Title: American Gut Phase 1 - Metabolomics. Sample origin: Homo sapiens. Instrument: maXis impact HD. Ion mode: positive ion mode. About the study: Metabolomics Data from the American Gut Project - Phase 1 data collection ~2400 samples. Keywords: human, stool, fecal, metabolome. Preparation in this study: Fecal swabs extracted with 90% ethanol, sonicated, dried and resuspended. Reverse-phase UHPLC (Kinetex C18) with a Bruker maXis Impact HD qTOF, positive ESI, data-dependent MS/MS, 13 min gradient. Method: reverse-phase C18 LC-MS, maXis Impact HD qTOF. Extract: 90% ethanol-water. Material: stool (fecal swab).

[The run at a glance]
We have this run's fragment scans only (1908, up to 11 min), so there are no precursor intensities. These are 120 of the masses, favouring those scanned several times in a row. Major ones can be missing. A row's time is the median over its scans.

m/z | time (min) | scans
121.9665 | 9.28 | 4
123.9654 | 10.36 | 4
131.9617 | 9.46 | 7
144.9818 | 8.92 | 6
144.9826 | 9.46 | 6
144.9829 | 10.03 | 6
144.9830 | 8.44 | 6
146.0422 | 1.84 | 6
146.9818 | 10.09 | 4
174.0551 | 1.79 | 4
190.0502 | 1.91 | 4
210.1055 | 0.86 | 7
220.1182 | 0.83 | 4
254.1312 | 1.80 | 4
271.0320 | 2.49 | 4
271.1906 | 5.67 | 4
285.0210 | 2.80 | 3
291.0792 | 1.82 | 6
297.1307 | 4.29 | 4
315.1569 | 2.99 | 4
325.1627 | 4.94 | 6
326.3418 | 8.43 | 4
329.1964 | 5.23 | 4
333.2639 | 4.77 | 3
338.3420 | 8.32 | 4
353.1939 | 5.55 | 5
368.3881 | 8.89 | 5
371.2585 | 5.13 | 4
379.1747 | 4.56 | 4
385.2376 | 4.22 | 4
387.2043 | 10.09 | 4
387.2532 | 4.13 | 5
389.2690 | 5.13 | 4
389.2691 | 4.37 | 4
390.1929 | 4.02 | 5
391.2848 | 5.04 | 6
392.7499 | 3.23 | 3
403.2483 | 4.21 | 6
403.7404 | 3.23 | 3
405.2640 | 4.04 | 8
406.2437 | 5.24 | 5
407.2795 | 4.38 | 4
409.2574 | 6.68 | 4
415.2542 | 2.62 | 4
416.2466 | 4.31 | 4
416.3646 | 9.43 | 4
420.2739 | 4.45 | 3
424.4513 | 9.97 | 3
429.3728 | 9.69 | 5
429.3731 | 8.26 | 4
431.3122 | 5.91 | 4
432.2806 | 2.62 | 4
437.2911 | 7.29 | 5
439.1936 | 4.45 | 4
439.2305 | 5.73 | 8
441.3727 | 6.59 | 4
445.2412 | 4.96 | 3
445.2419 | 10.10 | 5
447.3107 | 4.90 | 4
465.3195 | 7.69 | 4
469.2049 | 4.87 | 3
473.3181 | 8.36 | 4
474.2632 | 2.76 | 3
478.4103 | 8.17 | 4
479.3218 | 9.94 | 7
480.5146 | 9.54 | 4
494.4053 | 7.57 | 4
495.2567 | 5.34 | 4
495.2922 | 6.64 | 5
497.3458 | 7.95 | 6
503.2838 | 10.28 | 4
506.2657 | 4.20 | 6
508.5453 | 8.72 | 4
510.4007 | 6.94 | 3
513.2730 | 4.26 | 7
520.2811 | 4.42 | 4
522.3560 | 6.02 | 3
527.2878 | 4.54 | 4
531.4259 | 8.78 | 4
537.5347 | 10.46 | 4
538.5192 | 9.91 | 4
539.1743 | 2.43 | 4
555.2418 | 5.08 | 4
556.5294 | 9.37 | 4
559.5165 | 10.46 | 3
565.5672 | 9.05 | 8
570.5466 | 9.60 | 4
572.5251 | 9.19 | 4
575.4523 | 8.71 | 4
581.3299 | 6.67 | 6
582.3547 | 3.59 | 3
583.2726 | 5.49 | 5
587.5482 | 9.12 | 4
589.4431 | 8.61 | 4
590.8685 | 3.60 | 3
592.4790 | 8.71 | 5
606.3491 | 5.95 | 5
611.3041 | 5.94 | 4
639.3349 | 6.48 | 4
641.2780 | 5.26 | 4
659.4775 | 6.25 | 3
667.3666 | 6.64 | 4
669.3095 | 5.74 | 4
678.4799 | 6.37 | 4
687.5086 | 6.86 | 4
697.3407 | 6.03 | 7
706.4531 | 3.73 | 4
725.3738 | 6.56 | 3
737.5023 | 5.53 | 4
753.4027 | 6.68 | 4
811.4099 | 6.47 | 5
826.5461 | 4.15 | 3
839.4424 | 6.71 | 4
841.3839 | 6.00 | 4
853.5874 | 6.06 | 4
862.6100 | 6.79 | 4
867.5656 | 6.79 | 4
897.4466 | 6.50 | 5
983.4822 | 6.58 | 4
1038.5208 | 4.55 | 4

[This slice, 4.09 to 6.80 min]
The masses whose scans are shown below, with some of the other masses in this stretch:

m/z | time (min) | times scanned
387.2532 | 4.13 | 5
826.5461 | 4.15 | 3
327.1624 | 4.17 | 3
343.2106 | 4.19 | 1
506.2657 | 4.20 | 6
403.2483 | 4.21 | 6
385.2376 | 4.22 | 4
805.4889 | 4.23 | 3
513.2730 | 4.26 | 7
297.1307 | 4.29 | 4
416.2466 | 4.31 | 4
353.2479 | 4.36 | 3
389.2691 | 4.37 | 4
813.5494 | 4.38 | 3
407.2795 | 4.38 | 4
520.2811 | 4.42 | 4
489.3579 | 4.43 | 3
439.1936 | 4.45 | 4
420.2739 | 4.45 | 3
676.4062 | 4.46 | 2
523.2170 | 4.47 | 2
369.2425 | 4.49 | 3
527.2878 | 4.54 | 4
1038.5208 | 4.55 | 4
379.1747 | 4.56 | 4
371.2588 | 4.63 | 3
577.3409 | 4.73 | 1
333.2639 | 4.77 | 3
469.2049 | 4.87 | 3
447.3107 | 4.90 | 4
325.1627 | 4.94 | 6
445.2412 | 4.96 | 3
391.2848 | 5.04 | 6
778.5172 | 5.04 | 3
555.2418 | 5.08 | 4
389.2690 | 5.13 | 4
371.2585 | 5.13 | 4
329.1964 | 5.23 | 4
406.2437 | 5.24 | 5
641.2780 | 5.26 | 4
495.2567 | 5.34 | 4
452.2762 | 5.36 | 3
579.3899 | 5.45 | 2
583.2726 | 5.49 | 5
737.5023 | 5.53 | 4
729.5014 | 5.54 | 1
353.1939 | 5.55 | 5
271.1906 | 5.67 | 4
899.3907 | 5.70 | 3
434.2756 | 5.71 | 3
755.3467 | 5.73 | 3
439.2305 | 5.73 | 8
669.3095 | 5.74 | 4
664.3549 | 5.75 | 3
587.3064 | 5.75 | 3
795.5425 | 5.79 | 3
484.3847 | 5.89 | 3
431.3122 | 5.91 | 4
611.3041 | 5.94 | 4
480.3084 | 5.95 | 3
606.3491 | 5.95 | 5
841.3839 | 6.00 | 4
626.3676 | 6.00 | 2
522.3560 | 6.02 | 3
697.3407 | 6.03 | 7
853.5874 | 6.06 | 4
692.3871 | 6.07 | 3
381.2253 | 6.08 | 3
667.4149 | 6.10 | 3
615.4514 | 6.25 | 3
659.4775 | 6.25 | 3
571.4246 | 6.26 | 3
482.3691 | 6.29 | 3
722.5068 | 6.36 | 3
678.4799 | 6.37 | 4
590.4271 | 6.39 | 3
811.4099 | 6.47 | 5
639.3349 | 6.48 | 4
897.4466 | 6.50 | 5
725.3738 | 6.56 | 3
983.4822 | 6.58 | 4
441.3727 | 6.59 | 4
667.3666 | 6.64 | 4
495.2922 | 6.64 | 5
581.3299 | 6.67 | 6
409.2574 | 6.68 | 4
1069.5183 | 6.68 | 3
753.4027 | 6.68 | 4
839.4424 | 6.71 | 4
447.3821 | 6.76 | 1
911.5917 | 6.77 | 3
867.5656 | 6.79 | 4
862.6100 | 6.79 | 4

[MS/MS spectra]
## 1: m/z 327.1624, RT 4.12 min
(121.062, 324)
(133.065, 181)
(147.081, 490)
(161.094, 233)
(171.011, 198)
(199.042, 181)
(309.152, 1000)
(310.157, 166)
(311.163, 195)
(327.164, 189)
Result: Best ion formula, uncertain: C17H27O4S+. A better scan would help confirm this.
Peak assignments: 133.065: C9H9O+; 171.011: C7H7O3S+; 199.042: C9H11O3S+; 309.152: C17H25O3S+; 327.164: precursor

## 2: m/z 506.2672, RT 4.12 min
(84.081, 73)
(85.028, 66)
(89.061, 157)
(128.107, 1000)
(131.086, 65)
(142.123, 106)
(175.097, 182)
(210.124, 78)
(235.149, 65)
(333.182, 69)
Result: Fragments with one fitting formula: 142.123 C8H16NO+, 131.086 C10H11+, 85.028 C4H5O2+, 84.081 C5H10N+. Formula: undetermined. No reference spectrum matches.

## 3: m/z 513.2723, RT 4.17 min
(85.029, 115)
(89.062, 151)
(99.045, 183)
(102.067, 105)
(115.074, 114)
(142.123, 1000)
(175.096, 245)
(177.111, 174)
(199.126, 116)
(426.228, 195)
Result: Fragments with one fitting formula: 142.123 C8H16NO+, 85.029 C4H5O2+. Formula: undetermined. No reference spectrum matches.

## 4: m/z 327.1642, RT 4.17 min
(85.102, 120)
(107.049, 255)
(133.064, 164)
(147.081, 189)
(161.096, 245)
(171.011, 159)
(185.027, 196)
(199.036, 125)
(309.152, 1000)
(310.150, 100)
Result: Best ion formula, uncertain: C17H27O4S+. A better scan would help confirm this.
Peak assignments: 85.102: C6H13+; 107.049: C7H7O+; 133.064: C9H9O+; 161.096: C11H13O+; 171.011: C7H7O3S+; 185.027: C8H9O3S+; 309.152: C17H25O3S+

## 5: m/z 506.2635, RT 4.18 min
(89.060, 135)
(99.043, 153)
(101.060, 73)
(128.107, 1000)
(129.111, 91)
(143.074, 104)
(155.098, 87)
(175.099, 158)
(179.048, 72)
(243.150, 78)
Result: Fragments with one fitting formula: 101.060 C5H9O2+, 89.060 C4H9O2+. Formula: undetermined. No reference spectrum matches.

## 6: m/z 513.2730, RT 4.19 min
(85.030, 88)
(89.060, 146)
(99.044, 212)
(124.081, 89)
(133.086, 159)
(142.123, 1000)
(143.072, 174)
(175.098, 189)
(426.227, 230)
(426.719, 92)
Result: Fragments with one fitting formula: 142.123 C8H16NO+, 99.044 C5H7O2+, 89.060 C4H9O2+. Formula: undetermined. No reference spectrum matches.

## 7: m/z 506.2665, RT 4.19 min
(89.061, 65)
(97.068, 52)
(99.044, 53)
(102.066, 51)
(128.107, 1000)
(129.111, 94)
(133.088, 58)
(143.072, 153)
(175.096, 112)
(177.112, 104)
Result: Fragments with one fitting formula: 128.107 C7H14NO+, 102.066 C3H8N3O+. Formula: undetermined. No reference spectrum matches.

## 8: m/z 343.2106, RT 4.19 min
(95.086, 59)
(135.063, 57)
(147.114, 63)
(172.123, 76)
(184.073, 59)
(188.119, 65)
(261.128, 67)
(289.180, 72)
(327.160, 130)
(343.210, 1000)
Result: Neutral losses: 3 H2O to 289.180. Fragments with one fitting formula: 95.086 C7H11+. Formula: undetermined. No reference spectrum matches.

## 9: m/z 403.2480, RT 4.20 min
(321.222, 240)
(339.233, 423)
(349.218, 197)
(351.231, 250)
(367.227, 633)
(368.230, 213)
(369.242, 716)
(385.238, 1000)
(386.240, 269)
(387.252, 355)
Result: The ion is C24H35O5+. Likely class: Steroids and steroid derivatives.
Peak assignments: 321.222: C23H29O+; 339.233: C23H31O2+; 367.227: C24H31O3+; 385.238: C24H33O4+

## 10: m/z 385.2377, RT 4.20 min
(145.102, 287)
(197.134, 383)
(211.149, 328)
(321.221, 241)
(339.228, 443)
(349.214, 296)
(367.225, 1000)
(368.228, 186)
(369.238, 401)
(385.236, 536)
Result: The ion is C24H33O4+.

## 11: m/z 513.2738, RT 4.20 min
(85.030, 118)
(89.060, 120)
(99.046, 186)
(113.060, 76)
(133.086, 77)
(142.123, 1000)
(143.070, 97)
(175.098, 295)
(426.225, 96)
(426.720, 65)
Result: Fragments with one fitting formula: 142.123 C8H16NO+, 113.060 C6H9O2+, 89.060 C4H9O2+. Formula: undetermined. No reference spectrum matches.

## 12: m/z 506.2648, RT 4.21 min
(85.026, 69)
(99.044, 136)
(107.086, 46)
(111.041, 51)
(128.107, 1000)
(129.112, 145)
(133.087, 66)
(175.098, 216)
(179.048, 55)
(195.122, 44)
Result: Best ion formula, uncertain: C29H36N3O5+.
Peak assignments: 99.044: C5H7O2+; 107.086: C8H11+; 128.107: C7H14NO+; 175.098: C11H13NO+•; 179.048: C13H7O+; 195.122: C8H19O5+

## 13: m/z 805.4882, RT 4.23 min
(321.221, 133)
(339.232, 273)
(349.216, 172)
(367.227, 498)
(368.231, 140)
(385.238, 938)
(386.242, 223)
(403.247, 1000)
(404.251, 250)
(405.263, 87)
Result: The ion is C48H69O10+.
Peak assignments: 321.221: C23H29O+; 339.232: C23H31O2+; 349.216: C24H29O2+; 367.227: C24H31O3+; 385.238: C24H33O4+; 403.247: C24H35O5+; 405.263: C24H37O5+

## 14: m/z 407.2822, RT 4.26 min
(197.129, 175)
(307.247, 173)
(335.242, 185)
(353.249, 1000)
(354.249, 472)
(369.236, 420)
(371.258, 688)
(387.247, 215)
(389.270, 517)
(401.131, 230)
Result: Neutral losses: H2O to 389.270, 3 H2O to 353.249. Formula: undetermined. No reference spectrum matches.

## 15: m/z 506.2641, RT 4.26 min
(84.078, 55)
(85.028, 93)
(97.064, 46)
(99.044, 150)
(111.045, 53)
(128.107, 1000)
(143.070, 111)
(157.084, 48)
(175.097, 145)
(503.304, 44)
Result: Fragments with one fitting formula: 128.107 C7H14NO+, 85.028 C4H5O2+. Formula: undetermined. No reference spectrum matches.

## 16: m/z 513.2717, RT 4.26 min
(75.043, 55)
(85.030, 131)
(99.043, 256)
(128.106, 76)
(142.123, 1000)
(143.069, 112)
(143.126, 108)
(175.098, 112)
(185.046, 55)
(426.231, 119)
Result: Fragments with one fitting formula: 142.123 C8H16NO+, 75.043 C3H7O2+. Formula: undetermined. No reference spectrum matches.

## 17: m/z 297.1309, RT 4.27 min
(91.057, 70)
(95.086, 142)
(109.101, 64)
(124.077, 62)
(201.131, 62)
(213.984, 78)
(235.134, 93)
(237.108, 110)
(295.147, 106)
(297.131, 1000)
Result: Best ion formula, uncertain: C13H22NaO6+. A better scan would help confirm this.

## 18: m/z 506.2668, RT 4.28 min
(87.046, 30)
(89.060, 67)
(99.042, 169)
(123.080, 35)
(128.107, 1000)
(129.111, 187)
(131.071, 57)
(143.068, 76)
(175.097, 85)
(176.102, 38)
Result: Fragments with one fitting formula: 131.071 C6H11O3+, 128.107 C7H14NO+, 89.060 C4H9O2+. Formula: undetermined. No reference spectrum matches.

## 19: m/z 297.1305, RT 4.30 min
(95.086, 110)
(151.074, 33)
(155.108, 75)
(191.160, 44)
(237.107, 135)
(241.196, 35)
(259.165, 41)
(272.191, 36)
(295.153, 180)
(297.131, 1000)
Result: The ion is C13H22NaO6+. A better scan would help confirm this.

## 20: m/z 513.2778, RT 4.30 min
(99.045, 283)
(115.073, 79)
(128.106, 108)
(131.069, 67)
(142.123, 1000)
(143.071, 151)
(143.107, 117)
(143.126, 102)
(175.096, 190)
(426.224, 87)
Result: Fragments with one fitting formula: 143.107 C8H15O2+, 142.123 C8H16NO+, 99.045 C5H7O2+. Formula: undetermined. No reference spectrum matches.

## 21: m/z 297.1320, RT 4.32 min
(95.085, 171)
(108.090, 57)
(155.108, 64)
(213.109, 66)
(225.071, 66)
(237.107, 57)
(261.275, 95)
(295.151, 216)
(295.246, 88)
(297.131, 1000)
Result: The ion is C13H22NaO6+. A better scan would help confirm this.

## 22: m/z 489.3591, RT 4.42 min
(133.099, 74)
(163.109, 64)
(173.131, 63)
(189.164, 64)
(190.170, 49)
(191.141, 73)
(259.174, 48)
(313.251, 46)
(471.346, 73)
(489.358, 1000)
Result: Best ion formula, uncertain: C30H49O5+.

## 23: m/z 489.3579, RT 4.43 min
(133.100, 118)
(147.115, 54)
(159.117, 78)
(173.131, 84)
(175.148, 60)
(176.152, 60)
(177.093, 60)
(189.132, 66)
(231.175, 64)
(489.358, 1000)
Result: The ion is C30H49O5+.

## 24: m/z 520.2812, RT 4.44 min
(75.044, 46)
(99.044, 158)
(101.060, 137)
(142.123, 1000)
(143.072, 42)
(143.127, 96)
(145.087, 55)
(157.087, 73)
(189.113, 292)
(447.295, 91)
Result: Fragments with one fitting formula: 142.123 C8H16NO+, 101.060 C5H9O2+, 99.044 C5H7O2+. Formula: undetermined. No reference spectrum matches.

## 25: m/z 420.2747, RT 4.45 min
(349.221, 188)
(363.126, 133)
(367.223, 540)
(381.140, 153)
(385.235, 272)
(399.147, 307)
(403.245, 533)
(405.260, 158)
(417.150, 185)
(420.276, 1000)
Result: Best ion formula, uncertain: C24H38NO5+.

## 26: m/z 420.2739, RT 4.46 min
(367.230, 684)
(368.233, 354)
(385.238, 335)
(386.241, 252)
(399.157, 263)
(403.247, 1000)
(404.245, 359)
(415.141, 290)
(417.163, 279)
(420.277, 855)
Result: Neutral losses: NH3 to 403.247. Formula: undetermined. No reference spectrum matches.

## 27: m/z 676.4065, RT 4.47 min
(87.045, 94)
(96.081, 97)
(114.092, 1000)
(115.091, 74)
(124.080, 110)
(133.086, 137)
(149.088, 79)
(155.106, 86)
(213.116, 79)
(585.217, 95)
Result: Fragments with one fitting formula: 114.092 C6H12NO+, 96.081 C6H10N+, 87.045 C4H7O2+. Formula: undetermined. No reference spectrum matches.

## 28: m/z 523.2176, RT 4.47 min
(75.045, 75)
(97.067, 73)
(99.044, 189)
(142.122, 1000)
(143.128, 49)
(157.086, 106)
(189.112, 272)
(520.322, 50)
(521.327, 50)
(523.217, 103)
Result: Best ion formula, uncertain: C24H36NaO11+. A better scan would help confirm this. Much of the strong signal is not assigned to this ion.

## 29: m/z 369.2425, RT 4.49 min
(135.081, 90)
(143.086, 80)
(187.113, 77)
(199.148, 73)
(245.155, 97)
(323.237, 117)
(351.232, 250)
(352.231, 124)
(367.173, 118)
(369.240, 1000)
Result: The ion is C24H33O3+.

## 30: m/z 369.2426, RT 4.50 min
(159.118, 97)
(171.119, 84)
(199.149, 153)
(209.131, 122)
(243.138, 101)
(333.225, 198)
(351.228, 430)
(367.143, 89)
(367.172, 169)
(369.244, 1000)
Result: Best ion formula, uncertain: C24H33O3+.

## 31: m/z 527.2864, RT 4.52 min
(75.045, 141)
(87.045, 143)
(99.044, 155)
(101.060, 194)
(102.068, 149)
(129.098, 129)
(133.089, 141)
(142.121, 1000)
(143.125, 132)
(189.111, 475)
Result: Fragments with one fitting formula: 101.060 C5H9O2+, 99.044 C5H7O2+. Formula: undetermined. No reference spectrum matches.

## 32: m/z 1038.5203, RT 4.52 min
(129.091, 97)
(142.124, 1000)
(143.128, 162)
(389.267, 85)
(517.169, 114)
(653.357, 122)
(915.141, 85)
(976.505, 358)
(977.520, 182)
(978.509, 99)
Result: Fragments with one fitting formula: 129.091 C7H13O2+. Formula: undetermined. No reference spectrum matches.

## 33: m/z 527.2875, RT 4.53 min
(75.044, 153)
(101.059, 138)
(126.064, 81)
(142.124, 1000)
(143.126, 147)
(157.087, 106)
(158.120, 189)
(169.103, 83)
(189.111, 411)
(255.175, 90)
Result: Fragments with one fitting formula: 75.044 C3H7O2+. Formula: undetermined. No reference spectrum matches.

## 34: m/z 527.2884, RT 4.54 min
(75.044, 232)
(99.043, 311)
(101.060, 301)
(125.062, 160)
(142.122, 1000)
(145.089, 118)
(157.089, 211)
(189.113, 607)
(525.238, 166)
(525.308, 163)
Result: Fragments with one fitting formula: 101.060 C5H9O2+, 75.044 C3H7O2+. Formula: undetermined. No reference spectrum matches.

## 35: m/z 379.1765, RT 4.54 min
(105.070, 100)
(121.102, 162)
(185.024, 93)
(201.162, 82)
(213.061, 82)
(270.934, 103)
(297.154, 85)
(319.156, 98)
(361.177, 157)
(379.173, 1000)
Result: Best ion formula, uncertain: C20H27O7+. A better scan would help confirm this.

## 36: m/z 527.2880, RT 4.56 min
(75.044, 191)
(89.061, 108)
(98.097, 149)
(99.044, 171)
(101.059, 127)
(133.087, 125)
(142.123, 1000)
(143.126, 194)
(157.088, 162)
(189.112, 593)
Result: Fragments with one fitting formula: 142.123 C8H16NO+, 99.044 C5H7O2+, 98.097 C6H12N+, 75.044 C3H7O2+. Formula: undetermined. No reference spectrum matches.

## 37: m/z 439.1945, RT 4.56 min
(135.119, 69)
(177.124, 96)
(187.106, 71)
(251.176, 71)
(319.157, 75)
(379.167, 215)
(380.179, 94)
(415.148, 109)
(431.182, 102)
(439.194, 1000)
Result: Best ion formula, uncertain: C20H32NaO9+.

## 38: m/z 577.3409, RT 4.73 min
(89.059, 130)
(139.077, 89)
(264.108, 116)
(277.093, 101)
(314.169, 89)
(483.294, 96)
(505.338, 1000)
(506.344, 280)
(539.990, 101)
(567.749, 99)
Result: Fragments with one fitting formula: 89.059 C4H9O2+. Formula: undetermined. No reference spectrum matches.

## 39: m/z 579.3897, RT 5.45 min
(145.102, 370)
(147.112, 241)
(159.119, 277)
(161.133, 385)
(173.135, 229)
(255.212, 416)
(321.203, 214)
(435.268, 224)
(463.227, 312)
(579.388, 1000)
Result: Best ion formula, uncertain: C33H55O8+. A better scan would help confirm this.

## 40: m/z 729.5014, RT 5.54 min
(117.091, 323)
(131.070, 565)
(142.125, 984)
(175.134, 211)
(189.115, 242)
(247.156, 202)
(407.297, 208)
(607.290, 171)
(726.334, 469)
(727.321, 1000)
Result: Fragments with one fitting formula: 117.091 C6H13O2+. Formula: undetermined. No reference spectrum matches.

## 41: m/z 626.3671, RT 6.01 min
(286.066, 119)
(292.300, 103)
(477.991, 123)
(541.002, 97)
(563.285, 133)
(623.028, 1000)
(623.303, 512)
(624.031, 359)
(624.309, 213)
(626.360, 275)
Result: Formula: undetermined. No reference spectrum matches.

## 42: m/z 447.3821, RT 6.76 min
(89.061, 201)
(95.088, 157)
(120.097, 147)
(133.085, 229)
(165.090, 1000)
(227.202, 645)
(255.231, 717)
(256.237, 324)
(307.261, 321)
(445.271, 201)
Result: Best ion formula, uncertain: C29H51O3+.

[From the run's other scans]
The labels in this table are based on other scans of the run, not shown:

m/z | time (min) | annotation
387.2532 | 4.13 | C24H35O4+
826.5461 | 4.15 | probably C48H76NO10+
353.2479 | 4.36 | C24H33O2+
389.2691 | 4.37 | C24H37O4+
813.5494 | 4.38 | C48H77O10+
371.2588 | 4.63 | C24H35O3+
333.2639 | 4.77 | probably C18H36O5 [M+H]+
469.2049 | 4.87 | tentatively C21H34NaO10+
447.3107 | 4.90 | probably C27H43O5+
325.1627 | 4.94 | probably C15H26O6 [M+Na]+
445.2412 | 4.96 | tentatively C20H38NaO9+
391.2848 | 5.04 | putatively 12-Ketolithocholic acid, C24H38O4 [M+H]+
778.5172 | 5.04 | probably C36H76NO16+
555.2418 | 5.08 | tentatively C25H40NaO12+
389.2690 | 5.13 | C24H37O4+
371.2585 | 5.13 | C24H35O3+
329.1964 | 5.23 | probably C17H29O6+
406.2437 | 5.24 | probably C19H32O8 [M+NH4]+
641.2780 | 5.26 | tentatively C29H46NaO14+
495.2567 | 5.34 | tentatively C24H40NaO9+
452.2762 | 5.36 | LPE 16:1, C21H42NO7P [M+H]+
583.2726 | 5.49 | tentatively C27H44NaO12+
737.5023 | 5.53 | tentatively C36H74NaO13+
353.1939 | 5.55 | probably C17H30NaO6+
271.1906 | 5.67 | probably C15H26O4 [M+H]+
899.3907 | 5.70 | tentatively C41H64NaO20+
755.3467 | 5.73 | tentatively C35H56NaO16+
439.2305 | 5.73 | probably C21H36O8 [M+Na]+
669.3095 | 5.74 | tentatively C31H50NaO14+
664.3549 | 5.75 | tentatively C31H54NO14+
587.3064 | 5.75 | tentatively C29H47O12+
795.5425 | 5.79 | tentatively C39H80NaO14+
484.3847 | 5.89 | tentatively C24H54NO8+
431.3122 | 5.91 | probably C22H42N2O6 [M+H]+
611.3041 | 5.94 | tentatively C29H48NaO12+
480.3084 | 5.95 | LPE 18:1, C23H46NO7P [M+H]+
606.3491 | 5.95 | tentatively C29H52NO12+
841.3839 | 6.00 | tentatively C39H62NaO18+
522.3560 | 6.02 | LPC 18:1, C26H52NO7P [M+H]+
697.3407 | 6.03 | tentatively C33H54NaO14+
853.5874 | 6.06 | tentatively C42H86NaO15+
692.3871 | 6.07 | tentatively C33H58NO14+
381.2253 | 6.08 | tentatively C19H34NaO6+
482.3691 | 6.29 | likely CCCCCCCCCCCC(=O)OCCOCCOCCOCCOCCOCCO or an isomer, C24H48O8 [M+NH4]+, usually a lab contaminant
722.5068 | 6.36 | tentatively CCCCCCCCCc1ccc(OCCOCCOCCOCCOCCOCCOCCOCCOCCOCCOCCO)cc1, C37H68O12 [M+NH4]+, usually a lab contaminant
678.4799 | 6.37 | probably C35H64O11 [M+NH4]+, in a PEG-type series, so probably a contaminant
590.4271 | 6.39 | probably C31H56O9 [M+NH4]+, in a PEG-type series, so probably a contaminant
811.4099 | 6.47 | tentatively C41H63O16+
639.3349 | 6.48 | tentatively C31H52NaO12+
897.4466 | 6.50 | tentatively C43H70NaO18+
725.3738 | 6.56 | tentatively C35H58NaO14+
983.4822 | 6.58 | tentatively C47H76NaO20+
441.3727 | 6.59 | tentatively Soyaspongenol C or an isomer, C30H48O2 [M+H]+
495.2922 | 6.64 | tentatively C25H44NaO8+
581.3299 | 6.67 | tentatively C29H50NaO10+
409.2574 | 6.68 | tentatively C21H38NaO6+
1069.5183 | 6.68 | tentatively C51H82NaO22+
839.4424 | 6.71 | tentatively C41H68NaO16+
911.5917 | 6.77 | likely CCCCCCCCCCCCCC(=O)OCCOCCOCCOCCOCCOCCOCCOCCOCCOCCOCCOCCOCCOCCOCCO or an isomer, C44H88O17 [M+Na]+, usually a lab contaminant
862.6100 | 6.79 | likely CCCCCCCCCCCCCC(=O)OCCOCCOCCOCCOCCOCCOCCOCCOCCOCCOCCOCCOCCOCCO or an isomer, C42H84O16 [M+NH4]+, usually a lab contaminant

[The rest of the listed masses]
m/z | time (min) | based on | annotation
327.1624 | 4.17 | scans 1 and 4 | tentatively C17H27O4S+
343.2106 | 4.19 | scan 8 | unknown
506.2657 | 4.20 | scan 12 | tentatively C29H36N3O5+
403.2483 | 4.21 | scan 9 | C24H35O5+
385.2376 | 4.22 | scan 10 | probably C24H33O4+
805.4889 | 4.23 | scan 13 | C48H69O10+
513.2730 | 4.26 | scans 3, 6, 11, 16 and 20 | unknown
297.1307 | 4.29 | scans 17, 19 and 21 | tentatively C13H22NaO6+
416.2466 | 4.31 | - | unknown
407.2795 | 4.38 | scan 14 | unknown
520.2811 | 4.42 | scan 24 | unknown
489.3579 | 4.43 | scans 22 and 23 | tentatively C30H49O5+
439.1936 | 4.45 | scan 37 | tentatively C20H32NaO9+
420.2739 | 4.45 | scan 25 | tentatively C24H38NO5+
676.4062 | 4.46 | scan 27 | unknown
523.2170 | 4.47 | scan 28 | tentatively C24H36NaO11+ (the spectrum may be mixed)
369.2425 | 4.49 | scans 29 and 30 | probably C24H33O3+
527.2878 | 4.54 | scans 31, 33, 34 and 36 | unknown
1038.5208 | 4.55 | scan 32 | unknown
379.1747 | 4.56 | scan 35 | tentatively C20H27O7+
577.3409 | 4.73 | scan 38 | unknown
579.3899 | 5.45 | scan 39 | tentatively C33H55O8+
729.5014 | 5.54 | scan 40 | unknown
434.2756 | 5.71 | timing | probably [M+NH4]+ of the molecule that gives 439.2305 (C21H36O8)
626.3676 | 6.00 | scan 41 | unknown
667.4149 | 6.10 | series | likely a PEG-type polymer or detergent, one of a series with steps of C2H4O
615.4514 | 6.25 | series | likely a PEG-type polymer or detergent, one of a series with steps of C2H4O
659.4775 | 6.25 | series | likely a PEG-type polymer or detergent, one of a series with steps of C2H4O
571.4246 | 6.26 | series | likely a PEG-type polymer or detergent, one of a series with steps of C2H4O
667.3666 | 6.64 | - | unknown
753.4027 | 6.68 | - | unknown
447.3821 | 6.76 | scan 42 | tentatively C29H51O3+
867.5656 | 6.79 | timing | probably [M+Na]+ of the molecule that gives 862.6100 (C42H84O16), usually a lab contaminant

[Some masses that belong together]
- At 5.73 min, 2 masses probably come from one molecule, C21H36O8: 439.2305 [M+Na]+ and 434.2756 [M+NH4]+.
- At 6.79 min, 2 masses probably come from one molecule, likely CCCCCCCCCCCCCC(=O)OCCOCCOCCOCCOCCOCCOCCOCCOCCOCCOCCOCCOCCOCCO or an isomer (C42H84O16), usually a lab contaminant: 862.6100 [M+NH4]+ and 867.5656 [M+Na]+.